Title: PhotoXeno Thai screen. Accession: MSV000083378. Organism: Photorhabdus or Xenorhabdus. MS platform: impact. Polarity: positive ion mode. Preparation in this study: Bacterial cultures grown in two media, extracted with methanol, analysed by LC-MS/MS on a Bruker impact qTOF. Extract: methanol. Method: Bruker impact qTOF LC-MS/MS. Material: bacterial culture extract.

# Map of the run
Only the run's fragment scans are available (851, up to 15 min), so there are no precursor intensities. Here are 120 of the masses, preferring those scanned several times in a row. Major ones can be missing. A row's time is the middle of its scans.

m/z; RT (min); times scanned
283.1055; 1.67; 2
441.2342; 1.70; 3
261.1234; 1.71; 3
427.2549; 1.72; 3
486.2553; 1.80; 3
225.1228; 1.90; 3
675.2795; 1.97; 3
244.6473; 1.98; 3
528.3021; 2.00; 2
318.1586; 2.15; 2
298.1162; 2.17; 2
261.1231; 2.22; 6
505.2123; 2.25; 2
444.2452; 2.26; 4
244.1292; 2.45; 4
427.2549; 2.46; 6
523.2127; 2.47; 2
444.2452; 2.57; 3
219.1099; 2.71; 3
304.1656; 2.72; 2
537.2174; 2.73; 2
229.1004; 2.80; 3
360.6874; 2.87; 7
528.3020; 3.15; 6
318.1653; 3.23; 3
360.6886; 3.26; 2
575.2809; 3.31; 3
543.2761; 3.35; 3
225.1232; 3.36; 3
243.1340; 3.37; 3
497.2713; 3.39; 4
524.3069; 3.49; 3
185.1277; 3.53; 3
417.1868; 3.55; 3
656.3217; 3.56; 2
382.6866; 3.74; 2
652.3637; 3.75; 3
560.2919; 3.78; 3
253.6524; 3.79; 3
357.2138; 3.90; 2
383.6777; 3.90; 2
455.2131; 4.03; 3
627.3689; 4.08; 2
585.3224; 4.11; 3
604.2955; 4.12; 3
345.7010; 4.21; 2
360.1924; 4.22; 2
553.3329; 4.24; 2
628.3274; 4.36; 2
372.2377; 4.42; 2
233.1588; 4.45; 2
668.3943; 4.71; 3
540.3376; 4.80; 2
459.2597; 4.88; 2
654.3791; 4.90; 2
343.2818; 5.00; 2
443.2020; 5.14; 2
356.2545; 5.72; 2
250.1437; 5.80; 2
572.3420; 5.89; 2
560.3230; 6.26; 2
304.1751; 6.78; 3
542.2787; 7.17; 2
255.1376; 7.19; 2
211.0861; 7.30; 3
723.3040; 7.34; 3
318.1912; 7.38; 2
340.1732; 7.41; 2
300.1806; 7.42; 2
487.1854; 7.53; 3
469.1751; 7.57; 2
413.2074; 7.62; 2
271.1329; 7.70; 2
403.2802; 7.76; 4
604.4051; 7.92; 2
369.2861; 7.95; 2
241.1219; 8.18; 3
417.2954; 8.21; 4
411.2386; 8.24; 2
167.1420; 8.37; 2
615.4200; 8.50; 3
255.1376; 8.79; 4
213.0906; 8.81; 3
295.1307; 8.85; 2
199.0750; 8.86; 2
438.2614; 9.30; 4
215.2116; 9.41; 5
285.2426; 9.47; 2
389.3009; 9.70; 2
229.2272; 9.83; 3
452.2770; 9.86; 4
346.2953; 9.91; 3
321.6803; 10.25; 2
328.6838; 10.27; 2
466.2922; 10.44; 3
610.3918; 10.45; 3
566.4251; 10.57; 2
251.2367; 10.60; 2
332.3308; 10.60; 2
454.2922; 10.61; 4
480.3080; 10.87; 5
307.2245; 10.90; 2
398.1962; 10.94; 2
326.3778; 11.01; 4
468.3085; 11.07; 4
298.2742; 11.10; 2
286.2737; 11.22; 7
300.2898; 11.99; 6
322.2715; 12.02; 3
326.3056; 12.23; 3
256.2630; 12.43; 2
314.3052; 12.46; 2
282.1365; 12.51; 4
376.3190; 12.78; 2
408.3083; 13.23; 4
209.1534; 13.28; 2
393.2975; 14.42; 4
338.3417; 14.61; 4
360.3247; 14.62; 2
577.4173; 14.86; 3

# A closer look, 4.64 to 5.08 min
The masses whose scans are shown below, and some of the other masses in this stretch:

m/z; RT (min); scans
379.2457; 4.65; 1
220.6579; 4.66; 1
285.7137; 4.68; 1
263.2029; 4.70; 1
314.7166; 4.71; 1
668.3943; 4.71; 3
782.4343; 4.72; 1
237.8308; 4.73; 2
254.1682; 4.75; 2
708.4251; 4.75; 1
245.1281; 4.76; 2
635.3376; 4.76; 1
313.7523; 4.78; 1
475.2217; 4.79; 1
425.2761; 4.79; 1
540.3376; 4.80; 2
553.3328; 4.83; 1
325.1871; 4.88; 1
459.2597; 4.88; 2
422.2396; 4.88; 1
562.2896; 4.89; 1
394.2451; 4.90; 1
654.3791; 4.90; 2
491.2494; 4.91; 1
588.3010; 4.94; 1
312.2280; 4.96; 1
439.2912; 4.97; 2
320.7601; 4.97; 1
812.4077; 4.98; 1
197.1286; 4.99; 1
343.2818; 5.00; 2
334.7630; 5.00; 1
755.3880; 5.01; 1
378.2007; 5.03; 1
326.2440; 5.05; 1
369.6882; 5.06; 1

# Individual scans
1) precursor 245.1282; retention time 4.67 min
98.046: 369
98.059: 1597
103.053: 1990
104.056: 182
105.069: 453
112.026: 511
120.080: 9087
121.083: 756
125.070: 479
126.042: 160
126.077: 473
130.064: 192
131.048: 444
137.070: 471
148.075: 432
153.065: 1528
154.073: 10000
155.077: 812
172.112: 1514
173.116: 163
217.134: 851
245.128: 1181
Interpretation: Ion formula C14H17N2O2+; adduct and structure open. Likely class: Carboxylic acids and derivatives.
Annotated peaks: 98.059 C5H8NO+; 103.053 C8H7+; 105.069 C8H9+; 125.070 C6H9N2O+; 131.048 C9H7O+; 137.070 C7H9N2O+; 148.075 C9H10NO+ loss of C5H7NO; 153.065 C7H9N2O2+ loss of C7H8; 172.112 C12H14N+ loss of C2H3NO2; 217.134 C13H17N2O+ loss of CO; 245.128 C14H17N2O2+ (precursor)

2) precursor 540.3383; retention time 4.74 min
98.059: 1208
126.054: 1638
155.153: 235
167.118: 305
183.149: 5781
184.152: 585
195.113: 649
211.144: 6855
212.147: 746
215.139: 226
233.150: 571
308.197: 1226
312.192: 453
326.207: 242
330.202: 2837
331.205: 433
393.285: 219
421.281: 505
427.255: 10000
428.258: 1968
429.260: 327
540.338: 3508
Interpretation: Likely formula C26H45N5O7 ([M+H]+, ion C26H46N5O7+). Likely class: Polypeptides.
Possible structures for C26H45N5O7 [M+H]+ (probability): CCC(C)C(N)C(=O)N1CCCC1C(=O)N1CCCC1C(=O)NC(CC(C)C)C(=O)NC(C(=O)O)C(C)O: 0.46; CCC(C)C(N)C(=O)N1CCCC1C(=O)N1CCCC1C(=O)NC(C(=O)NC(C(=O)O)C(C)O)C(C)CC (in silico): 0.04; CC(C)CC(N)C(=O)N1CCCC1C(=O)N1CCCC1C(=O)NC(CC(C)C)C(=O)NC(C(=O)O)C(C)O (in silico): 0.03; none of these: 0.47
Annotated peaks: 98.059 C5H8NO+; 126.054 C6H8NO2+; 183.149 C10H19N2O+; 195.113 C10H15N2O2+; 211.144 C11H19N2O2+; 308.197 C16H26N3O3+; 312.192 C15H26N3O4+; 540.338 C26H46N5O7+ (precursor)

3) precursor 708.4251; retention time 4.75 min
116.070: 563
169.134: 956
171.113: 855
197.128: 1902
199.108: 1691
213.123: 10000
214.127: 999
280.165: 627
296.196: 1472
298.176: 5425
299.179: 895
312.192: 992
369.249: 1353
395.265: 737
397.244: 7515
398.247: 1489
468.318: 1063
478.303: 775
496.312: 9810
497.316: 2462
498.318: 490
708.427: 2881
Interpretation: [M+H]+ of C34H57N7O9; probably CC(C)C(NC(=O)C(NC(=O)C1CCCN1C(=O)C(N)C(C)O)C(C)C)C(=O)NC(C(=O)N1CCCC1C(=O)N1CCCC1C(=O)O)C(C)C or a near isomer. Likely class: Polypeptides.
Annotated peaks: 116.070 C5H10NO2+; 169.134 C9H17N2O+; 171.113 C8H15N2O2+; 197.128 C10H17N2O2+; 199.108 C9H15N2O3+; 708.427 C34H58N7O9+ (precursor)

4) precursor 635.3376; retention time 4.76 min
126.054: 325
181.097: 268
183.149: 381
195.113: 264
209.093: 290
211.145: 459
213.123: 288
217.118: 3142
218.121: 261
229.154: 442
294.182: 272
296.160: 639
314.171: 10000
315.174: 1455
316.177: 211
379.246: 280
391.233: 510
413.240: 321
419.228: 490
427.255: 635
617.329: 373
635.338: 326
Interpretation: Likely formula C30H46N6O9 ([M+H]+, ion C30H47N6O9+). Likely class: Polypeptides.
Possible structures for C30H46N6O9 [M+H]+ (probability): CC(C)CC(NC(=O)C1CCCN1C(=O)C1CCC(=O)N1)C(=O)N1CCCC1C(=O)N1CCCC1C(=O)NC(C(=O)O)C(C)O (in silico): 0.13; CCC(C)C(NC(=O)C1CCCN1C(=O)C1CCC(=O)N1)C(=O)N1CCCC1C(=O)N1CCCC1C(=O)NC(C(=O)O)C(C)O (in silico): 0.03; none of these: 0.84
Annotated peaks: 229.154 C11H21N2O3+; 635.338 C30H47N6O9+ (precursor)

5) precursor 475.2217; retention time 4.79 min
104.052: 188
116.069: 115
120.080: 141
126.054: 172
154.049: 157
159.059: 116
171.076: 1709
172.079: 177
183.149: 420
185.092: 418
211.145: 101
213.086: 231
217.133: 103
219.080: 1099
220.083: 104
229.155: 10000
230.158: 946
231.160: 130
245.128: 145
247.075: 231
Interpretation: Ion formula C20H35N4O7S+; adduct and structure open.
Annotated peaks: 171.076 C7H11N2O3+; 183.149 C10H19N2O+; 185.092 C8H13N2O3+

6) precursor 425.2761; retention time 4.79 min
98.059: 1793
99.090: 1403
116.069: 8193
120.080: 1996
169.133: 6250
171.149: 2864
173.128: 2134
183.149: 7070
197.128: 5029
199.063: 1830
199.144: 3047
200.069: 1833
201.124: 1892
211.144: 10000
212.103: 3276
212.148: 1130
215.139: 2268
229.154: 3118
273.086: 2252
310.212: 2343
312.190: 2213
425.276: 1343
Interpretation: Likely formula C21H36N4O5 ([M+H]+, ion C21H37N4O5+). This scan alone may not settle the call.
Possible structures for C21H36N4O5 [M+H]+ (probability): CC(C)CC(N)C(=O)N1CCCC1C(=O)NC(C(=O)N1CCCC1C(=O)O)C(C)C (in silico): 0.10; CCC(C)C(N)C(=O)N1CCCC1C(=O)NC(C(=O)N1CCCC1C(=O)O)C(C)C (in silico): 0.03; none of these: 0.87
Annotated peaks: 98.059 C5H8NO+; 99.090 C5H11N2+; 116.069 C5H10NO2+; 169.133 C9H17N2O+; 171.149 C9H19N2O+; 173.128 C8H17N2O2+; 183.149 C10H19N2O+; 197.128 C10H17N2O2+; 199.144 C10H19N2O2+; 200.069 C12H10NO2+; 211.144 C11H19N2O2+; 215.139 C10H19N2O3+; 310.212 C16H28N3O3+; 425.276 C21H37N4O5+ (precursor)

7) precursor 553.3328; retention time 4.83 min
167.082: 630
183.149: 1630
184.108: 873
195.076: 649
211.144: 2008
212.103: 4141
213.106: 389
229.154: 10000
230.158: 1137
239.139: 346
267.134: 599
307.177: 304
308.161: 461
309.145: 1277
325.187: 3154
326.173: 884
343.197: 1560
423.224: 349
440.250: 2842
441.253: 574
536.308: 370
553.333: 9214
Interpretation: Likely formula C26H44N6O7 ([M+H]+, ion C26H45N6O7+).
Annotated peaks: 167.082 C8H11N2O2+; 183.149 C10H19N2O+; 195.076 C9H11N2O3+; 308.161 C15H22N3O4+; 309.145 C15H21N2O5+; 325.187 C15H25N4O4+; 553.333 C26H45N6O7+ (precursor)

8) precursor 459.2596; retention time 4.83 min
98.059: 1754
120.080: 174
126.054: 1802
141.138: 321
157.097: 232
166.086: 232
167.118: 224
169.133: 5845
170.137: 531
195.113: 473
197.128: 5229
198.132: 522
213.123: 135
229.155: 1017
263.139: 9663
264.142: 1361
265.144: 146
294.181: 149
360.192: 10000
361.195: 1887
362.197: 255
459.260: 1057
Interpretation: Likely formula C24H34N4O5 ([M+H]+, ion C24H35N4O5+). Likely class: Polypeptides.
Possible structures for C24H34N4O5 [M+H]+ (probability): CC(C)C(N)C(=O)N1CCCC1C(=O)N1CCCC1C(=O)NC(Cc1ccccc1)C(=O)O (in silico): 0.23; none of these: 0.77
Annotated peaks: 98.059 C5H8NO+; 126.054 C6H8NO2+; 169.133 C9H17N2O+; 195.113 C10H15N2O2+; 197.128 C10H17N2O2+; 459.260 C24H35N4O5+ (precursor)

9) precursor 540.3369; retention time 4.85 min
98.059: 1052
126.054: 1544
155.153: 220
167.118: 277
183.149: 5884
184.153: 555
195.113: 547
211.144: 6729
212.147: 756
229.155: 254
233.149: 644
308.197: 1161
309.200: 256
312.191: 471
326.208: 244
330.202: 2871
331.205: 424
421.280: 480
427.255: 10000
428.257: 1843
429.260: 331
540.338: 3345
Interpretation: Likely formula C26H45N5O7 ([M+H]+, ion C26H46N5O7+). Likely class: Polypeptides.
Possible structures for C26H45N5O7 [M+H]+ (probability): CCC(C)C(N)C(=O)N1CCCC1C(=O)N1CCCC1C(=O)NC(CC(C)C)C(=O)NC(C(=O)O)C(C)O: 0.46; CCC(C)C(N)C(=O)N1CCCC1C(=O)N1CCCC1C(=O)NC(C(=O)NC(C(=O)O)C(C)O)C(C)CC (in silico): 0.04; CC(C)CC(N)C(=O)N1CCCC1C(=O)N1CCCC1C(=O)NC(CC(C)C)C(=O)NC(C(=O)O)C(C)O (in silico): 0.03; none of these: 0.47
Annotated peaks: 98.059 C5H8NO+; 126.054 C6H8NO2+; 183.149 C10H19N2O+; 195.113 C10H15N2O2+; 308.197 C16H26N3O3+; 312.191 C15H26N3O4+; 421.280 C22H37N4O4+; 540.338 C26H46N5O7+ (precursor)

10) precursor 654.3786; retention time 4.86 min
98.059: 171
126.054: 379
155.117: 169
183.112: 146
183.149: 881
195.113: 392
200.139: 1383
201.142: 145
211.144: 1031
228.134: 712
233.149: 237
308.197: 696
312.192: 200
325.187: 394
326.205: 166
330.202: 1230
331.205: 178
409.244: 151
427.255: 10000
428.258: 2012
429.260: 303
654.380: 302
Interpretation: Tentatively CCC(C)C(NC(=O)C(N)CC(N)=O)C(=O)N1CCCC1C(=O)N1CCCC1C(=O)NC(CC(C)C)C(=O)NC(C(=O)O)C(C)O or a related isomer (C30H51N7O9, [M+H]+). Likely class: Polypeptides.
Possible structures for C30H51N7O9 [M+H]+ (probability): CCC(C)C(NC(=O)C(N)CC(N)=O)C(=O)N1CCCC1C(=O)N1CCCC1C(=O)NC(CC(C)C)C(=O)NC(C(=O)O)C(C)O: 0.37; CC(C)CC(NC(=O)C1CCCN1C(=O)C1CCCN1C(=O)C(CC(C)C)NC(=O)C(N)CC(N)=O)C(=O)NC(C(=O)O)C(C)O: 0.06; none of these: 0.57
Annotated peaks: 183.149 C10H19N2O+; 654.380 C30H52N7O9+ (precursor)

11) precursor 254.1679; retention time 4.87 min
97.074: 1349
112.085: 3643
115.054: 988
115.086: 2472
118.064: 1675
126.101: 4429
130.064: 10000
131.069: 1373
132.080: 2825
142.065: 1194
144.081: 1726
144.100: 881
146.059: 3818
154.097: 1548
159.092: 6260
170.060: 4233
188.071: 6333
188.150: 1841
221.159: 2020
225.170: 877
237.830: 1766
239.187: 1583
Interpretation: No confident match or formula.

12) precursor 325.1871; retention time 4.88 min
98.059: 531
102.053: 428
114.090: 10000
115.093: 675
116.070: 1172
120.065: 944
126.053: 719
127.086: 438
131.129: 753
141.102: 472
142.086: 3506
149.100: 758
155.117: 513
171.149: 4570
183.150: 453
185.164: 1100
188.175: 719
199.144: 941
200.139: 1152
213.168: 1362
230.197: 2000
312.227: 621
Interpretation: By mass alone: 131.129 C5H15N4+, 116.070 C5H10NO2+.

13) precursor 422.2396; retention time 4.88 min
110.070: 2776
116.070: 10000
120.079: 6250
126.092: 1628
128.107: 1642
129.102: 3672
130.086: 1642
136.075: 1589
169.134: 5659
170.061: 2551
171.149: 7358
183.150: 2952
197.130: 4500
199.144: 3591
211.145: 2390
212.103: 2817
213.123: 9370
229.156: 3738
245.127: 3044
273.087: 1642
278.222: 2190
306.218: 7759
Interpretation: By mass alone: 169.134 C9H17N2O+, 116.070 C5H10NO2+. Candidate ion formulas, none certain: C25H32N3O3+ 0.26.

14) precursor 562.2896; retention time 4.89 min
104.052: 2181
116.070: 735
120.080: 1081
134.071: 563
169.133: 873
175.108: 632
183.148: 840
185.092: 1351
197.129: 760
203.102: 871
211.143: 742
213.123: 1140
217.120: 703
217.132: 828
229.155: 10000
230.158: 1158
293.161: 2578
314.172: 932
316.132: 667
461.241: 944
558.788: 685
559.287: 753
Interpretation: Likely formula C24H43N5O8S ([M+H]+, ion C24H44N5O8S+).
Annotated peaks: 104.052 C4H10NS+; 116.070 C5H10NO2+; 134.071 C7H8N3+; 169.133 C9H17N2O+; 175.108 C7H15N2O3+; 183.148 C10H19N2O+; 185.092 C8H13N2O3+; 197.129 C15H17+; 203.102 C8H15N2O4+; 211.143 C11H19N2O2+; 217.120 C14H17O2+; 217.132 C13H17N2O+; 316.132 C13H22N3O4S+

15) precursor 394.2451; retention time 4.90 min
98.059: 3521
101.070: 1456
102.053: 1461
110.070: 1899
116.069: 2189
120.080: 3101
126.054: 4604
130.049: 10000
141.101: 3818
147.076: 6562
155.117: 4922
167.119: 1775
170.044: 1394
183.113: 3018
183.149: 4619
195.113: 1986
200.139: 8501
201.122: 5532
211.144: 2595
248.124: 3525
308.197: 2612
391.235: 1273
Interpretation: By mass alone: 116.069 C5H10NO2+, 102.053 C4H8NO2+, 101.070 C4H9N2O+.

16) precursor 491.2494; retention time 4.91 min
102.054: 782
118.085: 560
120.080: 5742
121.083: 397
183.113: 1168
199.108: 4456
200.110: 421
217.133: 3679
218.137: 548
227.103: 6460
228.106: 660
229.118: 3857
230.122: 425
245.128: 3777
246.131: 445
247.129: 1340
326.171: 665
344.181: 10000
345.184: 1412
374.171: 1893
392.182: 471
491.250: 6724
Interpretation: Likely formula C24H34N4O7 ([M+H]+, ion C24H35N4O7+). Likely class: Polypeptides.
Possible structures for C24H34N4O7 [M+H]+ (probability): CC(C)C(NC(=O)C(CCC(=O)O)NC(=O)C1CCCN1C(=O)C(N)Cc1ccccc1)C(=O)O (in silico): 0.23; none of these: 0.77
Annotated peaks: 102.054 C4H8NO2+; 118.085 C5H12NO2+; 183.113 C9H15N2O2+; 199.108 C9H15N2O3+; 217.133 C13H17N2O+; 491.250 C24H35N4O7+ (precursor)

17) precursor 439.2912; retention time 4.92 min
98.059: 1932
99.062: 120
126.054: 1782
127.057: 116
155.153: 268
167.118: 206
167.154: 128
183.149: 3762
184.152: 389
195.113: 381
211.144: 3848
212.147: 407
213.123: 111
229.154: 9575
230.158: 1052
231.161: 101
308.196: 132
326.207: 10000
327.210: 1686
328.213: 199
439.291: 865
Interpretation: Likely formula C22H38N4O5 ([M+H]+, ion C22H39N4O5+). Likely class: Polypeptides.
Possible structures for C22H38N4O5 [M+H]+ (probability): CC(C)CC(N)C(=O)N1CCCC1C(=O)N1CCCC1C(=O)NC(CC(C)C)C(=O)O: 0.09; CCC(C)C(N)C(=O)N1CCCC1C(=O)N1CCCC1C(=O)NC(CC(C)C)C(=O)O (in silico): 0.07; CCC(C)C(NC(=O)C1CCCN1C(=O)C1CCCN1C(=O)C(N)CC(C)C)C(=O)O (in silico): 0.04; CCC(C)C(N)C(=O)N1CCCC1C(=O)N1CCCC1C(=O)NC(C(=O)O)C(C)CC (in silico): 0.04; none of these: 0.76
Annotated peaks: 98.059 C5H8NO+; 126.054 C6H8NO2+; 183.149 C10H19N2O+; 211.144 C11H19N2O2+; 439.291 C22H39N4O5+ (precursor)

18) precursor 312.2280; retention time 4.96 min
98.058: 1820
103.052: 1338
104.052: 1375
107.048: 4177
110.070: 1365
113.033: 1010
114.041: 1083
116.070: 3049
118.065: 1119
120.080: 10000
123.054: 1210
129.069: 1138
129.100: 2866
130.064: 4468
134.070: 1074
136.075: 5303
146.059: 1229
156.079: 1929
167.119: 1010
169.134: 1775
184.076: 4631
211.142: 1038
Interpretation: By mass alone: 116.070 C5H10NO2+. Candidate ion formulas, none certain: C21H30NO+ 0.30.

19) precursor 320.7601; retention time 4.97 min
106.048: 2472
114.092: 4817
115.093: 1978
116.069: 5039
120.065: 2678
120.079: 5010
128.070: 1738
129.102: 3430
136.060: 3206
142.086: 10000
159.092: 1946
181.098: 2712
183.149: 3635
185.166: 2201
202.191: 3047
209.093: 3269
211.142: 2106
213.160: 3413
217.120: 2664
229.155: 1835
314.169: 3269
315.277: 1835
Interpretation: By mass alone: 116.069 C5H10NO2+, 106.048 C3H8NO3+.

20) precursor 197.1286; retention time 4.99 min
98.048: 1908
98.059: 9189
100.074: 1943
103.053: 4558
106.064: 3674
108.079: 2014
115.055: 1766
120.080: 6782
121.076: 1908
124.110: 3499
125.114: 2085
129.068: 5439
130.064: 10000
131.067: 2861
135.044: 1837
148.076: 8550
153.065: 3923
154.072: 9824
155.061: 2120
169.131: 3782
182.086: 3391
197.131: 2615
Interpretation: Candidate ion formulas, none certain: C10H17N2O2+ 0.17.

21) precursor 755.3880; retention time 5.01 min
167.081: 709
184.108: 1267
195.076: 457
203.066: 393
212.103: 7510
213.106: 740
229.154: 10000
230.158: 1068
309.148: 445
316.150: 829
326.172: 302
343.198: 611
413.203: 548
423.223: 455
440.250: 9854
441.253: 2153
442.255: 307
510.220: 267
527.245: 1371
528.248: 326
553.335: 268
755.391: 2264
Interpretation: Likely formula C33H54N8O12 ([M+H]+, ion C33H55N8O12+).
Annotated peaks: 167.081 C8H11N2O2+; 195.076 C9H11N2O3+; 755.391 C33H55N8O12+ (precursor)

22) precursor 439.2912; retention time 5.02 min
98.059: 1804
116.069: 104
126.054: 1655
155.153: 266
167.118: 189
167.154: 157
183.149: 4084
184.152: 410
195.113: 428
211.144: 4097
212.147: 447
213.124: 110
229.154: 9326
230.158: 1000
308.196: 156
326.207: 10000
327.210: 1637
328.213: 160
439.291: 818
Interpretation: Likely formula C22H38N4O5 ([M+H]+, ion C22H39N4O5+). Likely class: Polypeptides.
Possible structures for C22H38N4O5 [M+H]+ (probability): CC(C)CC(N)C(=O)N1CCCC1C(=O)N1CCCC1C(=O)NC(CC(C)C)C(=O)O: 0.09; CCC(C)C(N)C(=O)N1CCCC1C(=O)N1CCCC1C(=O)NC(CC(C)C)C(=O)O (in silico): 0.07; CCC(C)C(NC(=O)C1CCCN1C(=O)C1CCCN1C(=O)C(N)CC(C)C)C(=O)O (in silico): 0.04; CCC(C)C(N)C(=O)N1CCCC1C(=O)N1CCCC1C(=O)NC(C(=O)O)C(C)CC (in silico): 0.04; none of these: 0.76
Annotated peaks: 98.059 C5H8NO+; 126.054 C6H8NO2+; 183.149 C10H19N2O+; 195.113 C10H15N2O2+; 439.291 C22H39N4O5+ (precursor)

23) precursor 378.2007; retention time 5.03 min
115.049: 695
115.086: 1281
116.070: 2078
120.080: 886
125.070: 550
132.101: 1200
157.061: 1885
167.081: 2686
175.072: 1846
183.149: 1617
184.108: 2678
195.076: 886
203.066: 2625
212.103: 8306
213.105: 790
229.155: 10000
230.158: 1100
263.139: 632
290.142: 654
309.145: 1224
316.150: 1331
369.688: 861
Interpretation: Probably not a sample metabolite as such: magnesium adduct ion, MgC18H30N2O5+.

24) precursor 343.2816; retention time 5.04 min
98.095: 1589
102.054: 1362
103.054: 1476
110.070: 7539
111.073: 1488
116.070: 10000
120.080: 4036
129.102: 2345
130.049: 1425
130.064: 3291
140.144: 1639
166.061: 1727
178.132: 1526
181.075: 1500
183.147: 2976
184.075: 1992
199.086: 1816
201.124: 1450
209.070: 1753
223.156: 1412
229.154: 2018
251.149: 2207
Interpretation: Best ion formula, uncertain: C16H35N6O2+. This scan alone may not settle the call.
Annotated peaks: 98.095 C6H12N+; 102.054 C4H8NO2+; 103.054 C8H7+; 110.070 C5H8N3+; 116.070 C5H10NO2+; 129.102 C6H13N2O+; 130.064 C9H8N+; 140.144 C9H18N+; 166.061 C7H8N3O2+; 178.132 C10H16N3+; 181.075 C12H9N2+; 183.147 C10H19N2O+; 184.075 C12H10NO+

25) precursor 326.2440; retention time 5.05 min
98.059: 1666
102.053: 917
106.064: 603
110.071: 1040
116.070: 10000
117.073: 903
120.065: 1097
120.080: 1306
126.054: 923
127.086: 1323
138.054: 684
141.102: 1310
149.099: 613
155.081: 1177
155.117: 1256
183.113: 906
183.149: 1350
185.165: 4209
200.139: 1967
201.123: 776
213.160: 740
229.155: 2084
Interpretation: By mass alone: 116.070 C5H10NO2+, 102.053 C4H8NO2+.

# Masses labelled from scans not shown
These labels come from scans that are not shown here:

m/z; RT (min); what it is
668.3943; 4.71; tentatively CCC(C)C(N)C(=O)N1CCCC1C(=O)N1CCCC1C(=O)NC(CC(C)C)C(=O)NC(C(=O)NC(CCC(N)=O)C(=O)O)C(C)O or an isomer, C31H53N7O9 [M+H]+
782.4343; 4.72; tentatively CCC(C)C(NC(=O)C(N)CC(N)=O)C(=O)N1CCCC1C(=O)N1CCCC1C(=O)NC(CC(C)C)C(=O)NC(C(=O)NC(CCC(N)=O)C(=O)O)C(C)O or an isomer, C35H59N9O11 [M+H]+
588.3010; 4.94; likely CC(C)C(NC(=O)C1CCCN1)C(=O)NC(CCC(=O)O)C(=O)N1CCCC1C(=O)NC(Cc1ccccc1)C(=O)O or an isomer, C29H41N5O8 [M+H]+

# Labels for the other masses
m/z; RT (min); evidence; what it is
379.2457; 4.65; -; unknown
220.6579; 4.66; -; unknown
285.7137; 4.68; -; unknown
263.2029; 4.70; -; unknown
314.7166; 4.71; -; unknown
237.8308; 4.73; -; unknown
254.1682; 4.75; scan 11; unknown
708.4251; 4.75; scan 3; likely CC(C)C(NC(=O)C(NC(=O)C1CCCN1C(=O)C(N)C(C)O)C(C)C)C(=O)NC(C(=O)N1CCCC1C(=O)N1CCCC1C(=O)O)C(C)C or an isomer, C34H57N7O9 [M+H]+
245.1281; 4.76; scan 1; C14H17N2O2+
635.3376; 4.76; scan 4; probably C30H46N6O9 [M+H]+
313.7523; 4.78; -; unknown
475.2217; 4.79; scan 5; C20H35N4O7S+
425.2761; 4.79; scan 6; probably C21H36N4O5 [M+H]+
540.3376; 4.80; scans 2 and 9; probably C26H45N5O7 [M+H]+
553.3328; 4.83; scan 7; probably C26H44N6O7 [M+H]+
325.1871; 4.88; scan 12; unknown
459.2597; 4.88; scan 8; probably C24H34N4O5 [M+H]+
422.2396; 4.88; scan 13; unknown
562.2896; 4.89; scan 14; probably C24H43N5O8S [M+H]+
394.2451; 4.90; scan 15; unknown
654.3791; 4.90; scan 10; tentatively CCC(C)C(NC(=O)C(N)CC(N)=O)C(=O)N1CCCC1C(=O)N1CCCC1C(=O)NC(CC(C)C)C(=O)NC(C(=O)O)C(C)O or an isomer, C30H51N7O9 [M+H]+
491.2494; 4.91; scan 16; probably C24H34N4O7 [M+H]+
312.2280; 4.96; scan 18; unknown
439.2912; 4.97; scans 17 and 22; probably C22H38N4O5 [M+H]+
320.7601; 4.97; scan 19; unknown
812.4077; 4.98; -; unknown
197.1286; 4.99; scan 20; unknown
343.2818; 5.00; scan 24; tentatively C16H35N6O2+
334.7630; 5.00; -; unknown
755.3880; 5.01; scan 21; probably C33H54N8O12 [M+H]+
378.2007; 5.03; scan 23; probably a magnesium adduct ion
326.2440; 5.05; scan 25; unknown
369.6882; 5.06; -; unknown